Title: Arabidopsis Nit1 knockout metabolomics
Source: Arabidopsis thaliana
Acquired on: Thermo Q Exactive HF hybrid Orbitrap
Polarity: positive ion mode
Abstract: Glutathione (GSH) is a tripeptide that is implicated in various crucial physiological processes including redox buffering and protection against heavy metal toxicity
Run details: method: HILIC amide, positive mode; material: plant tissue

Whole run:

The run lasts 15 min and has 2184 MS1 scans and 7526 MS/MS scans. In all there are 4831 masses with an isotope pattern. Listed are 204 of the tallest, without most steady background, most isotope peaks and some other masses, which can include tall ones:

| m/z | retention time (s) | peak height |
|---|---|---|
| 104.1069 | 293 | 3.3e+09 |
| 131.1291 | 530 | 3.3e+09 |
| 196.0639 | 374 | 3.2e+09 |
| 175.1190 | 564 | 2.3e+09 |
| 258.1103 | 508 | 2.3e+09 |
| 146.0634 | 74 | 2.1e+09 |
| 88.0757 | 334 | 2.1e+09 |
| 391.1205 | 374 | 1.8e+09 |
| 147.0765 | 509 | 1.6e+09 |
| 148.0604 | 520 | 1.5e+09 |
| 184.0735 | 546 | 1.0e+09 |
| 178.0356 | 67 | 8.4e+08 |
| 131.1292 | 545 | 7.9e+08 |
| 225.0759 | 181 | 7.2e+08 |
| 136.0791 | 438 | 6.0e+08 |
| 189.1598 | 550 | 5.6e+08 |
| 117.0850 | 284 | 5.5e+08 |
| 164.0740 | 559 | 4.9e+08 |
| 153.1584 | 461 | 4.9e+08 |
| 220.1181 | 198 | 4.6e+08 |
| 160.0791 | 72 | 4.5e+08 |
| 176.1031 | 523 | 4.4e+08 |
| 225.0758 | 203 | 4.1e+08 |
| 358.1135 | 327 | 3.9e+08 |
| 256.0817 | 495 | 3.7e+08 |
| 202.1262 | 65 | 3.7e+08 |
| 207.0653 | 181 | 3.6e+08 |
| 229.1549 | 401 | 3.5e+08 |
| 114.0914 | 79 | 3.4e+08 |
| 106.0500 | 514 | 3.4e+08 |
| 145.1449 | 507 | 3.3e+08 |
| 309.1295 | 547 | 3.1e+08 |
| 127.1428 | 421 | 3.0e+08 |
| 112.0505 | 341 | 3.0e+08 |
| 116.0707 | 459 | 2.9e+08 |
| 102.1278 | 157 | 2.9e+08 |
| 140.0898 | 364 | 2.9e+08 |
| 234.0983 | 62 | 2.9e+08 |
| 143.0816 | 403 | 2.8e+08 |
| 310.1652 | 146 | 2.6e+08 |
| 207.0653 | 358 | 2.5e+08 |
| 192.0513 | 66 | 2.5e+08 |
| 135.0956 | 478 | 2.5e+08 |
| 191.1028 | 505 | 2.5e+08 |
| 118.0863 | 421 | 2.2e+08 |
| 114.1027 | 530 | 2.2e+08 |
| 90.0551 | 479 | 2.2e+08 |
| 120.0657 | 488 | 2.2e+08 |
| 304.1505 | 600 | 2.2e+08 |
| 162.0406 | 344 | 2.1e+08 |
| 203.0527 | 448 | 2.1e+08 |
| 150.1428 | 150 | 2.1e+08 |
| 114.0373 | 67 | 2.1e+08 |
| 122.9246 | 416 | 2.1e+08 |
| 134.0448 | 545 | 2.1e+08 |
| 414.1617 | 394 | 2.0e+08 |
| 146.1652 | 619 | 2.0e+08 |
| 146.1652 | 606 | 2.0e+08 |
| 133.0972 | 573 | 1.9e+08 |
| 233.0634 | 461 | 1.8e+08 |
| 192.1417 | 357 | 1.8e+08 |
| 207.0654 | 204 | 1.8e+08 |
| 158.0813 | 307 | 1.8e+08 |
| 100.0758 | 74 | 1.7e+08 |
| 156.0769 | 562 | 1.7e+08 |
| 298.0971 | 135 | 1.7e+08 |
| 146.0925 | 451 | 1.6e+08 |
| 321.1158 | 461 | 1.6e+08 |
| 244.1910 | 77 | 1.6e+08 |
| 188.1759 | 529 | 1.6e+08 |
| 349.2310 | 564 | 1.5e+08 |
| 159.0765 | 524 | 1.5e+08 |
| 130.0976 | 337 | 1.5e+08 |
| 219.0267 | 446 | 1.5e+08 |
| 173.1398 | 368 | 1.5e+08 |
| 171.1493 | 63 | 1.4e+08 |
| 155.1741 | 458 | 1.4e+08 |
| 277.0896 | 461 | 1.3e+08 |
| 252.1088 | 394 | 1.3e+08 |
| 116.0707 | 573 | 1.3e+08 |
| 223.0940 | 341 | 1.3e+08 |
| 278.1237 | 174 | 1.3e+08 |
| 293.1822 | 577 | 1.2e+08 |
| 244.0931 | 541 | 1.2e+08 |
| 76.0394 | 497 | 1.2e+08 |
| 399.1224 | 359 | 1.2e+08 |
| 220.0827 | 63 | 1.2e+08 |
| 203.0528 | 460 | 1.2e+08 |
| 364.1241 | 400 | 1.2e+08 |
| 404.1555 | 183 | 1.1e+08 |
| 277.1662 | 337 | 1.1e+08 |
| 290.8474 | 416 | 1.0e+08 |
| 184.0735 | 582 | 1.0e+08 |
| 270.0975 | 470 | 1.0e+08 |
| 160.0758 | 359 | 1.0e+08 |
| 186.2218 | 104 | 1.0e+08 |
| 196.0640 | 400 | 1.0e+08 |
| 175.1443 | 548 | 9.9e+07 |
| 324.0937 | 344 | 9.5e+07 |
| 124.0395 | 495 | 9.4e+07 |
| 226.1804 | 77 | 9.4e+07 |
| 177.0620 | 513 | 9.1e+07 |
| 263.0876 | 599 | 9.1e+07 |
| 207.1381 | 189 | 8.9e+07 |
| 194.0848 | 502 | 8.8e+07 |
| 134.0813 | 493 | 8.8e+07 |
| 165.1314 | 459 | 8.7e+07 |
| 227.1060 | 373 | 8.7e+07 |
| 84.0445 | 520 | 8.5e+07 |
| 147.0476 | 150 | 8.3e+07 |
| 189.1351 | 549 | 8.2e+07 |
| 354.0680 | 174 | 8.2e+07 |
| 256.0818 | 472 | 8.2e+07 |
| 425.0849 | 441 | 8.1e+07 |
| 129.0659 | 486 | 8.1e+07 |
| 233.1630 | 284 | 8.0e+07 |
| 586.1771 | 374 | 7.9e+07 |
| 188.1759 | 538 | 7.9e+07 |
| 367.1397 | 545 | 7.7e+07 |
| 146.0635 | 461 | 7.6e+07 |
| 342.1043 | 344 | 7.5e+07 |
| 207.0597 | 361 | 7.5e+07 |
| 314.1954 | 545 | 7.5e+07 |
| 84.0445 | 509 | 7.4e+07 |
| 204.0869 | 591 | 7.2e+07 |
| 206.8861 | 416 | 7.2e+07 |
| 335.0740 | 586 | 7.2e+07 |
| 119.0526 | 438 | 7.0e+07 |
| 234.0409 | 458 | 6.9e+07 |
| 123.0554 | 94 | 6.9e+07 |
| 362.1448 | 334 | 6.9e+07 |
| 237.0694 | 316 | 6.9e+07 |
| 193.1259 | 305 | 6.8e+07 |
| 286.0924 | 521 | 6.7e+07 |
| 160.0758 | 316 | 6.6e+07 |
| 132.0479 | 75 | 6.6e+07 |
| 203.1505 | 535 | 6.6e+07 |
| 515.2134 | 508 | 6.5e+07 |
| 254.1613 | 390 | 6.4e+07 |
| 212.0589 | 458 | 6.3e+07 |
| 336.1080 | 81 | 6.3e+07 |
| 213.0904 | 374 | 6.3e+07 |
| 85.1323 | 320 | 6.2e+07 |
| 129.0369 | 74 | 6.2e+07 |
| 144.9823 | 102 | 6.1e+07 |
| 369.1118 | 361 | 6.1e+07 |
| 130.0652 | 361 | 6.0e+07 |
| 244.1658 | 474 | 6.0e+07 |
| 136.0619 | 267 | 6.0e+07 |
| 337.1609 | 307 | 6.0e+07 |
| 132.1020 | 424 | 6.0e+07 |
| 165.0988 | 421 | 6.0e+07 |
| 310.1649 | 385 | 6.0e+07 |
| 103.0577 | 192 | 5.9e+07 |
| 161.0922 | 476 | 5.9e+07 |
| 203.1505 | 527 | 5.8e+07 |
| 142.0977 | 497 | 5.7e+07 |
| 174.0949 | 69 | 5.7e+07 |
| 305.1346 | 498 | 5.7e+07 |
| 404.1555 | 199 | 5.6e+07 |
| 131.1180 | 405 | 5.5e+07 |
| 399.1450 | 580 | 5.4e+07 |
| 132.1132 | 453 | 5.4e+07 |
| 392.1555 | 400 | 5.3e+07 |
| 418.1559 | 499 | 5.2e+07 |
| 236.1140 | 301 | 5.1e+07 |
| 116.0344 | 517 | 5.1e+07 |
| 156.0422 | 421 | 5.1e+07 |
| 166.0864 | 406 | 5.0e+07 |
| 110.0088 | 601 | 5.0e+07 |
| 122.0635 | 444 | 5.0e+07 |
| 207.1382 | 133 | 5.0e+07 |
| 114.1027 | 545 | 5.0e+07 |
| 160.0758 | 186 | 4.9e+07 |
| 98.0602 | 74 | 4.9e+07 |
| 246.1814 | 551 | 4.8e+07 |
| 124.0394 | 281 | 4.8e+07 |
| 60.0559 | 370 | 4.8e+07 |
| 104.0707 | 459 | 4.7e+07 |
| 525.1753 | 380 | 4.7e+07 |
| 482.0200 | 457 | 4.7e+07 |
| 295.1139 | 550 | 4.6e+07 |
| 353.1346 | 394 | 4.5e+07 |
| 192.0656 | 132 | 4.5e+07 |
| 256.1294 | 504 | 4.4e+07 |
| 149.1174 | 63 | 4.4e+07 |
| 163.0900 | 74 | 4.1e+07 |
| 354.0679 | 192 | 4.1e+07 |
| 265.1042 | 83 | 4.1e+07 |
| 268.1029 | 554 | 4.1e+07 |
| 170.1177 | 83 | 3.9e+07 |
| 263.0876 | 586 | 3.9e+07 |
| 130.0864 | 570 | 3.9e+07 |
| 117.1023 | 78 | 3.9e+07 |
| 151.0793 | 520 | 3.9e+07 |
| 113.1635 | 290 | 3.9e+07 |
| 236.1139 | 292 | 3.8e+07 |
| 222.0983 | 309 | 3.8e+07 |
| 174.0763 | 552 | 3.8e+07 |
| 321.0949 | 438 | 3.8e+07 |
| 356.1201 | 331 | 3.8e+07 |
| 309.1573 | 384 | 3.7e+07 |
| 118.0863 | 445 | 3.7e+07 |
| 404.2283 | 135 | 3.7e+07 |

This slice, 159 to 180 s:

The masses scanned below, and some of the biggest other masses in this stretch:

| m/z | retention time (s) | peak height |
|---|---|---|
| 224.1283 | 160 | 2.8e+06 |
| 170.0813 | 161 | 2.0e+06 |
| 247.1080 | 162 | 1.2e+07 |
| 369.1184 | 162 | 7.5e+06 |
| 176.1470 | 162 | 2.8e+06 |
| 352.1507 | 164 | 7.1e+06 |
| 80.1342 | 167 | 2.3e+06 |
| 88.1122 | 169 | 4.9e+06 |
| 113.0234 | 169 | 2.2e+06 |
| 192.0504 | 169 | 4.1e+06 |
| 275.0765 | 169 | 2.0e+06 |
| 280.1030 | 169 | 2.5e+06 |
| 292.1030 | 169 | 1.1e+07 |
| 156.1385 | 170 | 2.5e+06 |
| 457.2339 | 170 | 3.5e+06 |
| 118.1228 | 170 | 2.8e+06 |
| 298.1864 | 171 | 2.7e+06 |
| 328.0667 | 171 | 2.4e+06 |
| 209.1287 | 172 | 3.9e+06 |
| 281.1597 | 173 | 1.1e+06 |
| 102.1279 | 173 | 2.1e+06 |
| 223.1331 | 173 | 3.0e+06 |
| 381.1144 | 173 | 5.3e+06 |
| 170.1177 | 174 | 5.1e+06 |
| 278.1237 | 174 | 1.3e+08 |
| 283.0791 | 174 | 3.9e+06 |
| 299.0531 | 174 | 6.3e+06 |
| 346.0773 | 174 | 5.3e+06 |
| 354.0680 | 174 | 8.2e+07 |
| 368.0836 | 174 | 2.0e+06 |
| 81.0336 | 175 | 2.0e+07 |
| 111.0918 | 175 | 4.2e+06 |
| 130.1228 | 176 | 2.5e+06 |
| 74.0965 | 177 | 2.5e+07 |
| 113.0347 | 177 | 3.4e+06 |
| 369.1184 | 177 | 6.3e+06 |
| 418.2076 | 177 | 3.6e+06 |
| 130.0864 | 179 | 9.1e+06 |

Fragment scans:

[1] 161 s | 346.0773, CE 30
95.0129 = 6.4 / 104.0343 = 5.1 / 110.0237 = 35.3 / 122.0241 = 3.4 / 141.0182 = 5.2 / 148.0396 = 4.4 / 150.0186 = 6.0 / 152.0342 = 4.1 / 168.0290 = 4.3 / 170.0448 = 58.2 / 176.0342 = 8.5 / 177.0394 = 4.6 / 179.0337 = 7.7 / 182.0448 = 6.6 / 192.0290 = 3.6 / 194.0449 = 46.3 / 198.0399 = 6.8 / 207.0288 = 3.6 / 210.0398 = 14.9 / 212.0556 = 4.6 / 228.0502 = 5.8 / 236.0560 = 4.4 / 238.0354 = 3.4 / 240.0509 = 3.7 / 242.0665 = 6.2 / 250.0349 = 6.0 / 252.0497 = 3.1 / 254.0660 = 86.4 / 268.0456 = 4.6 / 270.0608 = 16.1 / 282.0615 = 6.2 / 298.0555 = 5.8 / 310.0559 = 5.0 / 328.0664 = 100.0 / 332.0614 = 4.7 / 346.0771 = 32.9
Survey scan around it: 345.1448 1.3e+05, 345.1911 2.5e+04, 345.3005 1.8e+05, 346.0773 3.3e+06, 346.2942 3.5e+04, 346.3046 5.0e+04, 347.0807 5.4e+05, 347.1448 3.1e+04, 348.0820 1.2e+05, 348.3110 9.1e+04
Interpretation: The ion is C13H16NO10+. Confidence 0.93.
Annotated peaks:
- 95.0129 C5H3O2+
- 104.0343 C3H6NO3+
- 110.0237 C5H4NO2+
- 141.0182 C6H5O4+
- 148.0396 C8H6NO2+
- 150.0186 C7H4NO3+
- 152.0342 C7H6NO3+
- 168.0290 C7H6NO4+
- 170.0448 C7H8NO4+
- 176.0342 C9H6NO3+
- 177.0394 C6H9O6+
- 179.0337 C9H7O4+
- 182.0448 C8H8NO4+
- 194.0449 C9H8NO4+
- 198.0399 C8H8NO5+
- 210.0398 C9H8NO5+
- 212.0556 C9H10NO5+
- 228.0502 C9H10NO6+
- 236.0560 C11H10NO5+
- 242.0665 C10H12NO6+
- 250.0349 C11H8NO6+
- 254.0660 C11H12NO6+
- 268.0456 C11H10NO7+
- 270.0608 C11H12NO7+
- 282.0615 C12H12NO7+
- 298.0555 C12H12NO8+
- 310.0559 C13H12NO8+
- 328.0664 C13H14NO9+
- 332.0614 C12H14NO10+
- 346.0771 precursor

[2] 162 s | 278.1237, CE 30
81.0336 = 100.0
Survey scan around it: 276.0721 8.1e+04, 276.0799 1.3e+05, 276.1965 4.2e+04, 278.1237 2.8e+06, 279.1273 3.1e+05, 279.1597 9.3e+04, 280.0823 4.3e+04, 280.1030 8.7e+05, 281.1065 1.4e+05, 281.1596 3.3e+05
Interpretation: C11H20NO7+; most likely C11H16O7 as [M+NH4]+. No structure assigned. Confidence 0.91. Class: Organooxygen compounds.
Annotated peaks:
- 81.0336 C5H5O+
Possible structures for C11H16O7 [M+NH4]+ (probability):
- 2-(furan-2-ylmethoxy)-6-(hydroxymethyl)oxane-3,4,5-triol, OCC1OC(OCc2ccco2)C(O)C(O)C1O (in silico): 0.19
- beta-Furfuryl-beta-glucoside, OCC1OC(OCc2ccoc2)C(O)C(O)C1O: 0.06
- other: 0.75

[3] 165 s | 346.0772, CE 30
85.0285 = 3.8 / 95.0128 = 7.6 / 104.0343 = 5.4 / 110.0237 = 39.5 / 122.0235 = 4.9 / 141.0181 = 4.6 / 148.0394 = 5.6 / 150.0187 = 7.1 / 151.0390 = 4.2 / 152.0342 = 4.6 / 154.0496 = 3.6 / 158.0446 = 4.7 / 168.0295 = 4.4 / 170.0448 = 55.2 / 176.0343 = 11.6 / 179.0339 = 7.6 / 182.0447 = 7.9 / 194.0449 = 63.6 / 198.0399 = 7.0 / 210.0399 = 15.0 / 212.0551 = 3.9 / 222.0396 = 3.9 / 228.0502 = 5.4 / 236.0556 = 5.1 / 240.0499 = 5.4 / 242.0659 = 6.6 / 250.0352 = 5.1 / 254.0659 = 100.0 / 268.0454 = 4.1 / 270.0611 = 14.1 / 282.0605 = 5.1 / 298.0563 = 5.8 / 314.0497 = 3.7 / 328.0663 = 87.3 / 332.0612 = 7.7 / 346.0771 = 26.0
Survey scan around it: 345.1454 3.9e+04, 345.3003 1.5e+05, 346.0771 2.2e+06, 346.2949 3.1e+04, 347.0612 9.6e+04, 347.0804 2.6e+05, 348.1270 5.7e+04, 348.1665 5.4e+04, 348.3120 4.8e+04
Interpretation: The ion is C13H16NO10+. Confidence 0.93.
Annotated peaks:
- 95.0128 C5H3O2+
- 104.0343 C3H6NO3+
- 110.0237 C5H4NO2+
- 122.0235 C6H4NO2+
- 141.0181 C6H5O4+
- 148.0394 C8H6NO2+
- 150.0187 C7H4NO3+
- 151.0390 C8H7O3+
- 152.0342 C7H6NO3+
- 158.0446 C6H8NO4+
- 168.0295 C7H6NO4+
- 170.0448 C7H8NO4+
- 176.0343 C9H6NO3+
- 179.0339 C9H7O4+
- 182.0447 C8H8NO4+
- 194.0449 C9H8NO4+
- 198.0399 C8H8NO5+
- 210.0399 C9H8NO5+
- 228.0502 C9H10NO6+
- 236.0556 C11H10NO5+
- 240.0499 C10H10NO6+
- 242.0659 C10H12NO6+
- 250.0352 C11H8NO6+
- 254.0659 C11H12NO6+
- 268.0454 C11H10NO7+
- 270.0611 C11H12NO7+
- 282.0605 C12H12NO7+
- 298.0563 C12H12NO8+
- 328.0663 C13H14NO9+
- 332.0612 C12H14NO10+
- 346.0771 precursor

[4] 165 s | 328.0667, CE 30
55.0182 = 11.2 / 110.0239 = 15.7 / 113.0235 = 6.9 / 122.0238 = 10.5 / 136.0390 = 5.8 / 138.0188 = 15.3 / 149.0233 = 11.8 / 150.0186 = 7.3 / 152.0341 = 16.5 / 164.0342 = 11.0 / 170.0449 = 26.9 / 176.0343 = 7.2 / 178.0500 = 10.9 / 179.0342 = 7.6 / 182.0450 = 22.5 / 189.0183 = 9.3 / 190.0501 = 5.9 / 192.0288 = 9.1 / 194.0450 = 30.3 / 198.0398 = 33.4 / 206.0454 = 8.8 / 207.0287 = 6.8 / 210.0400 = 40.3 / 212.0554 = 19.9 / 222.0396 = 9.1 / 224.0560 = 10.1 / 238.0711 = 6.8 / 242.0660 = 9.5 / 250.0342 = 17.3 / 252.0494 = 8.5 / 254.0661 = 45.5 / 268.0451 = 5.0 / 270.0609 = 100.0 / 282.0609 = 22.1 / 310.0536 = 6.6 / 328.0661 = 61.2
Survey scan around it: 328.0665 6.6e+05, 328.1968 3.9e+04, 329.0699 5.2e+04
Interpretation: Elutes with scan 1, whose fragments include this mass, so it may be a piece broken off in the ion source. Going by this scan only: The ion is C13H14NO9+. Confidence 0.98.
Annotated peaks:
- 55.0182 C3H3O+
- 110.0239 C5H4NO2+
- 113.0235 C5H5O3+
- 122.0238 C6H4NO2+
- 136.0390 C7H6NO2+
- 138.0188 C6H4NO3+
- 149.0233 C8H5O3+
- 150.0186 C7H4NO3+
- 152.0341 C7H6NO3+
- 164.0342 C8H6NO3+
- 170.0449 C7H8NO4+
- 176.0343 C9H6NO3+
- 178.0500 C9H8NO3+
- 179.0342 C9H7O4+
- 182.0450 C8H8NO4+
- 190.0501 C10H8NO3+
- 192.0288 C9H6NO4+
- 194.0450 C9H8NO4+
- 198.0398 C8H8NO5+
- 206.0454 C10H8NO4+
- 207.0287 C10H7O5+
- 210.0400 C9H8NO5+
- 212.0554 C9H10NO5+
- 222.0396 C10H8NO5+
- 224.0560 C10H10NO5+
- 238.0711 C11H12NO5+
- 242.0660 C10H12NO6+
- 250.0342 C11H8NO6+
- 254.0661 C11H12NO6+
- 268.0451 C11H10NO7+
- 270.0609 C11H12NO7+
- 282.0609 C12H12NO7+
- 328.0661 precursor

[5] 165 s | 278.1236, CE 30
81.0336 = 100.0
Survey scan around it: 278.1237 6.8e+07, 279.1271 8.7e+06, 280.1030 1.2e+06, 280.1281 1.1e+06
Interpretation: C11H20NO7+; most likely C11H16O7 as [M+NH4]+. No structure assigned. Confidence 0.91.
Annotated peaks:
- 81.0336 C5H5O+
Possible structures for C11H16O7 [M+NH4]+ (probability):
- 2-(furan-2-ylmethoxy)-6-(hydroxymethyl)oxane-3,4,5-triol, OCC1OC(OCc2ccco2)C(O)C(O)C1O (in silico): 0.19
- beta-Furfuryl-beta-glucoside, OCC1OC(OCc2ccoc2)C(O)C(O)C1O: 0.06
- other: 0.75

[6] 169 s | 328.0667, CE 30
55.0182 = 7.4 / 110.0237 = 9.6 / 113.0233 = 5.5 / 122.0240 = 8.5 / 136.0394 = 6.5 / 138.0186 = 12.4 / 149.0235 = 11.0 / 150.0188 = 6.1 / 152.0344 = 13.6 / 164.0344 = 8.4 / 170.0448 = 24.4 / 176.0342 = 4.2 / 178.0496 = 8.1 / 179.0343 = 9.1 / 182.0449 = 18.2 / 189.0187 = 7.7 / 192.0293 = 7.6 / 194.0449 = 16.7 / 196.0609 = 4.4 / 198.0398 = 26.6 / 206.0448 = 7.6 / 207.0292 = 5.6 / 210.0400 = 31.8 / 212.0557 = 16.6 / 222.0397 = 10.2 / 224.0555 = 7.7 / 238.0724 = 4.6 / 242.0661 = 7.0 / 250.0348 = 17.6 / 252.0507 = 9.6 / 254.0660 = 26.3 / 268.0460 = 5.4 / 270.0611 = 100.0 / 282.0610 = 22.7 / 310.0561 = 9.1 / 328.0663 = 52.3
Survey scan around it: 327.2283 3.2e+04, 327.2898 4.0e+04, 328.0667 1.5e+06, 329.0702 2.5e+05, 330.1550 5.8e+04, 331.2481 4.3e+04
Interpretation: Elutes with scan 1, whose fragments include this mass, so it may be a piece broken off in the ion source. Without that clue: The ion is C13H14NO9+. Confidence 0.98.
Annotated peaks:
- 55.0182 C3H3O+
- 110.0237 C5H4NO2+
- 113.0233 C5H5O3+
- 122.0240 C6H4NO2+
- 136.0394 C7H6NO2+
- 138.0186 C6H4NO3+
- 149.0235 C8H5O3+
- 150.0188 C7H4NO3+
- 152.0344 C7H6NO3+
- 164.0344 C8H6NO3+
- 170.0448 C7H8NO4+
- 176.0342 C9H6NO3+
- 178.0496 C9H8NO3+
- 179.0343 C9H7O4+
- 182.0449 C8H8NO4+
- 192.0293 C9H6NO4+
- 194.0449 C9H8NO4+
- 196.0609 C9H10NO4+
- 198.0398 C8H8NO5+
- 206.0448 C10H8NO4+
- 207.0292 C10H7O5+
- 210.0400 C9H8NO5+
- 212.0557 C9H10NO5+
- 222.0397 C10H8NO5+
- 224.0555 C10H10NO5+
- 242.0661 C10H12NO6+
- 250.0348 C11H8NO6+
- 252.0507 C11H10NO6+
- 254.0660 C11H12NO6+
- 268.0460 C11H10NO7+
- 270.0611 C11H12NO7+
- 282.0610 C12H12NO7+
- 310.0561 C13H12NO8+
- 328.0663 precursor

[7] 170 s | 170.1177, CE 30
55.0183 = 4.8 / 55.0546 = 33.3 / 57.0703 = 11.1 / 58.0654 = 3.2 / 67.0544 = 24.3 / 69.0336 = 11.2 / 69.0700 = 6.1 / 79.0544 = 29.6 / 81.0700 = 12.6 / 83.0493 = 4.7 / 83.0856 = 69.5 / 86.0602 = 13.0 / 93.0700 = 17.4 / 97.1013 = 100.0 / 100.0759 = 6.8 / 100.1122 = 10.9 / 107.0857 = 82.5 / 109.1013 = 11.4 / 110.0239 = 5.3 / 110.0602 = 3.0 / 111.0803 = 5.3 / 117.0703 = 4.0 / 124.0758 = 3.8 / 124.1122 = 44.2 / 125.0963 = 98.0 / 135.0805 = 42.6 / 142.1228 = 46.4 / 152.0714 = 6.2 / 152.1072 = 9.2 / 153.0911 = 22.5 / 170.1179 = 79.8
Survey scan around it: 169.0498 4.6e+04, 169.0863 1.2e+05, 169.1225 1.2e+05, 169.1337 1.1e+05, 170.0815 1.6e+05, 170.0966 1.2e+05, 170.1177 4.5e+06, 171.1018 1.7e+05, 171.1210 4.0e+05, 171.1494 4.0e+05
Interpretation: The ion is C9H16NO2+. Confidence 1.00.
Annotated peaks:
- 55.0183 C3H3O+
- 55.0546 C4H7+
- 57.0703 C4H9+
- 67.0544 C5H7+
- 69.0336 C4H5O+
- 69.0700 C5H9+
- 79.0544 C6H7+
- 81.0700 C6H9+
- 83.0493 C5H7O+
- 83.0856 C6H11+
- 86.0602 C4H8NO+
- 93.0700 C7H9+
- 97.1013 C7H13+
- 100.0759 C5H10NO+
- 100.1122 C6H14N+
- 107.0857 C8H11+
- 109.1013 C8H13+
- 111.0803 C7H11O+
- 124.1122 C8H14N+
- 125.0963 C8H13O+
- 135.0805 C9H11O+
- 142.1228 C8H16NO+
- 152.1072 C9H14NO+
- 153.0911 C9H13O2+
- 170.1179 precursor

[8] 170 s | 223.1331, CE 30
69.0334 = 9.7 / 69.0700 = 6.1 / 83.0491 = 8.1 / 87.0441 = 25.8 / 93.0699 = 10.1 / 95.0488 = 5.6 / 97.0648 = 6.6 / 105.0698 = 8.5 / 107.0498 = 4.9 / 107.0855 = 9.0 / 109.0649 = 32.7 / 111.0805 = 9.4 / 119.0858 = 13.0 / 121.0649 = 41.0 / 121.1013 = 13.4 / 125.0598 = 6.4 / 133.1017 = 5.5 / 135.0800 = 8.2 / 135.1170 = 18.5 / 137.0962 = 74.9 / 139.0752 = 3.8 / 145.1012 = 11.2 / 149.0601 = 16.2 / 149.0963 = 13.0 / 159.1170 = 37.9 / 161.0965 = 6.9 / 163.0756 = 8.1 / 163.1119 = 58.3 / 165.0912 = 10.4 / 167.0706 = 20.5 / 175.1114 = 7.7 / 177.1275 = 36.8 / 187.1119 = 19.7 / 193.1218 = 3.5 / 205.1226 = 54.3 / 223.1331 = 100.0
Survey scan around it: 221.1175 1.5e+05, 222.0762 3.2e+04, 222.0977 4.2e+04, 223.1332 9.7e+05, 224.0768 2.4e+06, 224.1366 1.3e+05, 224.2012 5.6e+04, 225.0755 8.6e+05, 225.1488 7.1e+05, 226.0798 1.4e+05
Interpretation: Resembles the [M+H-H2O]+ spectrum of 2-(6-hydroxy-6-methyloctyl)-2H-furan-5-one (CCC(C)(O)CCCCCC1C=CC(=O)O1, m/z 209.1536); the precursor differs by +O -H2. Ion formula C13H19O3+. Probably CH2 oxidized to a carbonyl; the site is not known. Treat the relationship as a lead only.
Annotated peaks:
- 69.0334 C4H5O+
- 69.0700 C5H9+
- 83.0491 C5H7O+
- 93.0699 C7H9+
- 95.0488 C6H7O+
- 97.0648 C6H9O+
- 105.0698 C8H9+
- 107.0498 C7H7O+
- 107.0855 C8H11+
- 109.0649 C7H9O+
- 111.0805 C7H11O+
- 119.0858 C9H11+
- 121.0649 C8H9O+
- 121.1013 C9H13+
- 125.0598 C7H9O2+
- 133.1017 C10H13+
- 135.0800 C9H11O+
- 135.1170 C10H15+
- 137.0962 C9H13O+
- 139.0752 C8H11O2+
- 145.1012 C11H13+
- 149.0601 C9H9O2+
- 149.0963 C10H13O+
- 161.0965 C11H13O+
- 163.0756 C10H11O2+
- 163.1119 C11H15O+
- 167.0706 C9H11O3+
- 177.1275 C12H17O+
- 187.1119 C13H15O+
- 205.1226 C13H17O2+
- 223.1331 precursor

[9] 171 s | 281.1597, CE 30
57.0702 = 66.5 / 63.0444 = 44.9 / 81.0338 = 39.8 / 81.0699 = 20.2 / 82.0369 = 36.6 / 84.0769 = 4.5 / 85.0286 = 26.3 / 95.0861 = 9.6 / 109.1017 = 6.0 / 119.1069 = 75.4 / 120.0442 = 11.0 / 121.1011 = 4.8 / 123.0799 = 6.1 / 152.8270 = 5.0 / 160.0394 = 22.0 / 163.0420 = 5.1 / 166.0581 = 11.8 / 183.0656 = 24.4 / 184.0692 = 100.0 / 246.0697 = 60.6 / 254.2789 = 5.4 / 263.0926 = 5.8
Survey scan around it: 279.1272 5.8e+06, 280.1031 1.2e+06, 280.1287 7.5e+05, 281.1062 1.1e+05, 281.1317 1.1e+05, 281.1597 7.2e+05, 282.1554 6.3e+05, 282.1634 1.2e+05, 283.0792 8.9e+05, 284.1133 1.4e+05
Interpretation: The ion is C12H25O7+. Another ion of the same compound would help confirm this. Confidence 0.96.
Annotated peaks:
- 57.0702 C4H9+
- 63.0444 C2H7O2+
- 81.0338 C5H5O+
- 81.0699 C6H9+
- 85.0286 C4H5O2+
- 95.0861 C7H11+
- 109.1017 C8H13+
- 119.1069 C6H15O2+
- 121.1011 C9H13+
- 123.0799 C8H11O+
- 183.0656 C9H11O4+

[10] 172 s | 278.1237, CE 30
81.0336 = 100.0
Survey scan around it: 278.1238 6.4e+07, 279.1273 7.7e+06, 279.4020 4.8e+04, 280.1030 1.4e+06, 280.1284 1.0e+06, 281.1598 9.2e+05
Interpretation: C11H20NO7+; most likely C11H16O7 as [M+NH4]+. No structure assigned. Confidence 0.91.
Annotated peaks:
- 81.0336 C5H5O+
Possible structures for C11H16O7 [M+NH4]+ (probability):
- 2-(furan-2-ylmethoxy)-6-(hydroxymethyl)oxane-3,4,5-triol, OCC1OC(OCc2ccco2)C(O)C(O)C1O (in silico): 0.19
- beta-Furfuryl-beta-glucoside, OCC1OC(OCc2ccoc2)C(O)C(O)C1O: 0.06
- other: 0.75

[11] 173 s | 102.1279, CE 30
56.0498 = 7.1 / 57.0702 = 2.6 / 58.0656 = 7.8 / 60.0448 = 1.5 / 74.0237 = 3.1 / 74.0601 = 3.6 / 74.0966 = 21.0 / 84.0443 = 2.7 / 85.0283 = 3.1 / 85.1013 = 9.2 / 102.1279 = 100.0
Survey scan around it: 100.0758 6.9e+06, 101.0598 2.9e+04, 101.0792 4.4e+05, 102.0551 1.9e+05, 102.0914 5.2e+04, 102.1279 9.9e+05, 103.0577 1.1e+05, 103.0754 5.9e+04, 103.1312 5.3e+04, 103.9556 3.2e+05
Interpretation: C6H16N+; most likely C6H15N as [M+H]+. No structure assigned. Confidence 0.95. Class: Organonitrogen compounds.
Annotated peaks:
- 57.0702 C4H9+
- 58.0656 C3H8N+
- 74.0966 C4H12N+
- 85.1013 C6H13+
- 102.1279 precursor
Possible structures for C6H15N [M+H]+ (probability):
- Triethylamine, CCN(CC)CC: 0.35
- other: 0.65

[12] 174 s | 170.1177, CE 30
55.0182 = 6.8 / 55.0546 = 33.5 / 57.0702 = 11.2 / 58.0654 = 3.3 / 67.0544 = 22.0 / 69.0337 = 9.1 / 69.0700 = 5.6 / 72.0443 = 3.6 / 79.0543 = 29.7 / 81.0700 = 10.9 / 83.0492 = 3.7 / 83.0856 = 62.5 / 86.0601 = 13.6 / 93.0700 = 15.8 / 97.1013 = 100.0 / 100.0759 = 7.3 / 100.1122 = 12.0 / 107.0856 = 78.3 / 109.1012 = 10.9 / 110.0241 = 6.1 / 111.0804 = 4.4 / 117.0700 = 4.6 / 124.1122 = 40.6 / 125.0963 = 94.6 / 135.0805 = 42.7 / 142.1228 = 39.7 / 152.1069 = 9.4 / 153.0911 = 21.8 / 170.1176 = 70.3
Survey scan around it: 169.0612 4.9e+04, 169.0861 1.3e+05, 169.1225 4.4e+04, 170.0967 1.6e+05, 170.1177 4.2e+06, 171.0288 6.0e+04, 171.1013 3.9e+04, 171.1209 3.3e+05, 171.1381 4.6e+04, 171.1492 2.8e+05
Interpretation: The ion is C9H16NO2+. Confidence 1.00.
Annotated peaks:
- 55.0182 C3H3O+
- 55.0546 C4H7+
- 57.0702 C4H9+
- 67.0544 C5H7+
- 69.0337 C4H5O+
- 69.0700 C5H9+
- 79.0543 C6H7+
- 81.0700 C6H9+
- 83.0856 C6H11+
- 86.0601 C4H8NO+
- 93.0700 C7H9+
- 97.1013 C7H13+
- 100.0759 C5H10NO+
- 100.1122 C6H14N+
- 107.0856 C8H11+
- 109.1012 C8H13+
- 111.0804 C7H11O+
- 117.0700 C9H9+
- 124.1122 C8H14N+
- 125.0963 C8H13O+
- 135.0805 C9H11O+
- 142.1228 C8H16NO+
- 152.1069 C9H14NO+
- 153.0911 C9H13O2+
- 170.1176 precursor

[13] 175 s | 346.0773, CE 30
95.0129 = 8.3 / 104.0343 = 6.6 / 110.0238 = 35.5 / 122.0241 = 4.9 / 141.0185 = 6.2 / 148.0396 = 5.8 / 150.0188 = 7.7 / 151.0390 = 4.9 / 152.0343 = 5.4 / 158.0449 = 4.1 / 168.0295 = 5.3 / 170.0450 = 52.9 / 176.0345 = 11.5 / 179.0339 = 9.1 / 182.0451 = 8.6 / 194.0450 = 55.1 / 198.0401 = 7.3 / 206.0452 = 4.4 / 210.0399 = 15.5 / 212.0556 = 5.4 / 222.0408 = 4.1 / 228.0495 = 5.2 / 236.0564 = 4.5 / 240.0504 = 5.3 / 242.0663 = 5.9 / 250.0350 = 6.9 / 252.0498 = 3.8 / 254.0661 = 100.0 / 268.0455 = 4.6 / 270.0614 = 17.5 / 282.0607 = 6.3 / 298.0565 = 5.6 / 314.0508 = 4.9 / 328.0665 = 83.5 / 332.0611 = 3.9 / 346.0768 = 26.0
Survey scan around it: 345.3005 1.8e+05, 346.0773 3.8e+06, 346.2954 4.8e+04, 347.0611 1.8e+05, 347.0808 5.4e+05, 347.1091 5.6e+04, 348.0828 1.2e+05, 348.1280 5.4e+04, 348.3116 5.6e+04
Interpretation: The ion is C13H16NO10+. Confidence 0.93.
Annotated peaks:
- 95.0129 C5H3O2+
- 104.0343 C3H6NO3+
- 110.0238 C5H4NO2+
- 122.0241 C6H4NO2+
- 141.0185 C6H5O4+
- 148.0396 C8H6NO2+
- 150.0188 C7H4NO3+
- 151.0390 C8H7O3+
- 152.0343 C7H6NO3+
- 158.0449 C6H8NO4+
- 168.0295 C7H6NO4+
- 170.0450 C7H8NO4+
- 176.0345 C9H6NO3+
- 179.0339 C9H7O4+
- 182.0451 C8H8NO4+
- 194.0450 C9H8NO4+
- 198.0401 C8H8NO5+
- 206.0452 C10H8NO4+
- 210.0399 C9H8NO5+
- 212.0556 C9H10NO5+
- 222.0408 C10H8NO5+
- 228.0495 C9H10NO6+
- 236.0564 C11H10NO5+
- 240.0504 C10H10NO6+
- 242.0663 C10H12NO6+
- 250.0350 C11H8NO6+
- 254.0661 C11H12NO6+
- 268.0455 C11H10NO7+
- 270.0614 C11H12NO7+
- 282.0607 C12H12NO7+
- 298.0565 C12H12NO8+
- 314.0508 C12H12NO9+
- 328.0665 C13H14NO9+
- 346.0768 precursor

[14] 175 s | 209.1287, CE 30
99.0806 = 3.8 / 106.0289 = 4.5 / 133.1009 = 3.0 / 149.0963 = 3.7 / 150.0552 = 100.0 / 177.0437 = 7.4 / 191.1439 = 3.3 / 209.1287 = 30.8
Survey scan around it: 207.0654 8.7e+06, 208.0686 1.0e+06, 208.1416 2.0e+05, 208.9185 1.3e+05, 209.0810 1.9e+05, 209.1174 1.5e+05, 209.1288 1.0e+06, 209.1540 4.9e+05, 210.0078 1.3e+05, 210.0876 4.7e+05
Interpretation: C11H17N2O2+; most likely C11H17N2O2 as [M]+. No structure assigned. Confidence 0.95.
Annotated peaks:
- 106.0289 C6H4NO+
- 150.0552 C8H8NO2+
- 209.1287 precursor

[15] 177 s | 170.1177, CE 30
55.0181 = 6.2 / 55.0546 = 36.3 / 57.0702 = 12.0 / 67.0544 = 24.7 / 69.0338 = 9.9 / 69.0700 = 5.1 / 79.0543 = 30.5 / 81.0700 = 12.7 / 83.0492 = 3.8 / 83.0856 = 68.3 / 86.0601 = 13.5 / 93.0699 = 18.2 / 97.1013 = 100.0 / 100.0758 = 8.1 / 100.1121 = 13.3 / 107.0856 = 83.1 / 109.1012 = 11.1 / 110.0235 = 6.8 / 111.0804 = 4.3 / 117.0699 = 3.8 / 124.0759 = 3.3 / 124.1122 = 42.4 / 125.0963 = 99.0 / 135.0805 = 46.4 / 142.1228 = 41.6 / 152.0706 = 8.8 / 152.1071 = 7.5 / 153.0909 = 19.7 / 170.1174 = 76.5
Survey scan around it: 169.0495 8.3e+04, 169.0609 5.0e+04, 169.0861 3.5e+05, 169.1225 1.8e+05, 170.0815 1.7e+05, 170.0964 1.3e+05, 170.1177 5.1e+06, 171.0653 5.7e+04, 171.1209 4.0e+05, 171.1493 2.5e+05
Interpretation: The ion is C9H16NO2+. Confidence 1.00.
Annotated peaks:
- 55.0181 C3H3O+
- 55.0546 C4H7+
- 57.0702 C4H9+
- 67.0544 C5H7+
- 69.0338 C4H5O+
- 69.0700 C5H9+
- 79.0543 C6H7+
- 81.0700 C6H9+
- 83.0856 C6H11+
- 86.0601 C4H8NO+
- 93.0699 C7H9+
- 97.1013 C7H13+
- 100.0758 C5H10NO+
- 100.1121 C6H14N+
- 107.0856 C8H11+
- 109.1012 C8H13+
- 111.0804 C7H11O+
- 124.1122 C8H14N+
- 125.0963 C8H13O+
- 135.0805 C9H11O+
- 142.1228 C8H16NO+
- 152.1071 C9H14NO+
- 153.0909 C9H13O2+
- 170.1174 precursor

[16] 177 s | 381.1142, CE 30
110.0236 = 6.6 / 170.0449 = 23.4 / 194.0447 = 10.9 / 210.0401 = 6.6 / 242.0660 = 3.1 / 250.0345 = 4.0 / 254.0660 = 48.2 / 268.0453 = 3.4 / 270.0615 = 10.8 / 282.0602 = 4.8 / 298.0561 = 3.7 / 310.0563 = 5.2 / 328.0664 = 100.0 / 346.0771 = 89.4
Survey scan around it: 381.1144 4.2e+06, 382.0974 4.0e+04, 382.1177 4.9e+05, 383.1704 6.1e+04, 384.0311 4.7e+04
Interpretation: C13H21N2O11+; most likely C13H17NO11 as [M+NH4]+. No structure assigned. Confidence 0.80.
Annotated peaks:
- 110.0236 C5H4NO2+
- 170.0449 C7H8NO4+
- 194.0447 C9H8NO4+
- 254.0660 C11H12NO6+
- 270.0615 C11H12NO7+
- 282.0602 C12H12NO7+
- 310.0563 C13H12NO8+
- 328.0664 C13H14NO9+
- 346.0771 C13H16NO10+

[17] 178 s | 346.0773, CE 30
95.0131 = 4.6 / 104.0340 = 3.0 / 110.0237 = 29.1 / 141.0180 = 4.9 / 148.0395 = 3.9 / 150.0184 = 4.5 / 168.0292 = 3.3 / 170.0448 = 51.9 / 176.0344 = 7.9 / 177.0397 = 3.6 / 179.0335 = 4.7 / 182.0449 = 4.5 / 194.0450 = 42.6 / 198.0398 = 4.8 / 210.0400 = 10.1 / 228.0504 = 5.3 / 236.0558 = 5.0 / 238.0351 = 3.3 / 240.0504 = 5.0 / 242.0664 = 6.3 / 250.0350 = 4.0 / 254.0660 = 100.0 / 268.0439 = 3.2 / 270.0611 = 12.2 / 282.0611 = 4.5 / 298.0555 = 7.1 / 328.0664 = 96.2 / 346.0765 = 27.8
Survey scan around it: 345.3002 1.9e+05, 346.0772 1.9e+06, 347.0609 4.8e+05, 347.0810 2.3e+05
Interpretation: Appears at about the same time as scan 16, and the two masses fit one molecule, C13H17NO11, as [M+NH4]+ there and [M+H-H2O]+ here. That would make the ion C13H16NO10+.
Annotated peaks:
- 95.0131 C5H3O2+
- 110.0237 C5H4NO2+
- 141.0180 C6H5O4+
- 150.0184 C7H4NO3+
- 170.0448 C7H8NO4+
- 176.0344 C9H6NO3+
- 179.0335 C9H7O4+
- 182.0449 C8H8NO4+
- 194.0450 C9H8NO4+
- 198.0398 C8H8NO5+
- 210.0400 C9H8NO5+
- 228.0504 C9H10NO6+
- 236.0558 C11H10NO5+
- 240.0504 C10H10NO6+
- 242.0664 C10H12NO6+
- 254.0660 C11H12NO6+
- 270.0611 C11H12NO7+
- 282.0611 C12H12NO7+
- 298.0555 C12H12NO8+
- 328.0664 C13H14NO9+
- 346.0765 precursor

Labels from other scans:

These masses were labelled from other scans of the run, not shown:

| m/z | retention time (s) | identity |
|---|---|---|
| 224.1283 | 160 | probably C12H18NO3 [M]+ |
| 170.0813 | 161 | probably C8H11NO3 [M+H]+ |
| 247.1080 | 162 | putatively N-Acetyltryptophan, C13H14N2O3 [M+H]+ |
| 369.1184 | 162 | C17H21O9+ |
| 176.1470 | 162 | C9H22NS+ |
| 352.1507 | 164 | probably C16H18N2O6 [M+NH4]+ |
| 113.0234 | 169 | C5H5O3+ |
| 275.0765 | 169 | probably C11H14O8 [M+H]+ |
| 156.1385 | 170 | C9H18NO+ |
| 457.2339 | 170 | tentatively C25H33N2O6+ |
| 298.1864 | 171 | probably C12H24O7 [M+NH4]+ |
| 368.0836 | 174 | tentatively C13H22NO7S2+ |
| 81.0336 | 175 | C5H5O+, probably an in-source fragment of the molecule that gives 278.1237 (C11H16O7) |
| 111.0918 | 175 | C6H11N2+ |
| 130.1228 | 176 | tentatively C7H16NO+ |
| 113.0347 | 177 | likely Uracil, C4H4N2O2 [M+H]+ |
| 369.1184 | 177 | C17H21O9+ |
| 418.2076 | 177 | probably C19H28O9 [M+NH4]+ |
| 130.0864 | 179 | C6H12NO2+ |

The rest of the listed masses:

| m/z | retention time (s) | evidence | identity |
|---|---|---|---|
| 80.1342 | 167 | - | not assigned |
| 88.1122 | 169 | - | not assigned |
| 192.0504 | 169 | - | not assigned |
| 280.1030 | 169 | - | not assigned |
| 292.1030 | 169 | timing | probably [M+NH4]+ of the molecule that gives 275.0765 (C11H14O8) |
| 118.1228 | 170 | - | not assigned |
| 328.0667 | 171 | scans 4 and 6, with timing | C13H14NO9+, probably an in-source fragment of the molecule that gives 346.0773 (C13H16NO10+) |
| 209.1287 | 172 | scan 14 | probably C11H17N2O2 [M]+ |
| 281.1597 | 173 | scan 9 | probably C12H25O7+ |
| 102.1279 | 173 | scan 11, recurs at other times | probably C6H15N [M+H]+ (perhaps background, or a peak's tail) |
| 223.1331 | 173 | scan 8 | C13H19O3+ |
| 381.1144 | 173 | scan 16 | probably C13H17NO11 [M+NH4]+ |
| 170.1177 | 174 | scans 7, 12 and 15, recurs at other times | C9H16NO2+ (perhaps background, or a peak's tail) |
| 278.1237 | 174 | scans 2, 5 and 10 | probably C11H16O7 [M+NH4]+ |
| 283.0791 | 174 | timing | probably [M+Na]+ of the molecule that gives 278.1237 (C11H16O7) |
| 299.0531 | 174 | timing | probably [M+K]+ of the molecule that gives 278.1237 (C11H16O7) |
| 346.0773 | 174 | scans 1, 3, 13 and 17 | C13H16NO10+ |
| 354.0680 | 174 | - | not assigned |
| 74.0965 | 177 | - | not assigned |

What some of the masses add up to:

- At 169 s, 2 masses probably come from one molecule, C11H14O8: 275.0765 [M+H]+ and 292.1030 [M+NH4]+.
- At 174 s, 4 masses probably come from one molecule, C11H16O7: 278.1237 [M+NH4]+, 283.0791 [M+Na]+, 299.0531 [M+K]+ and 81.0336 fragment.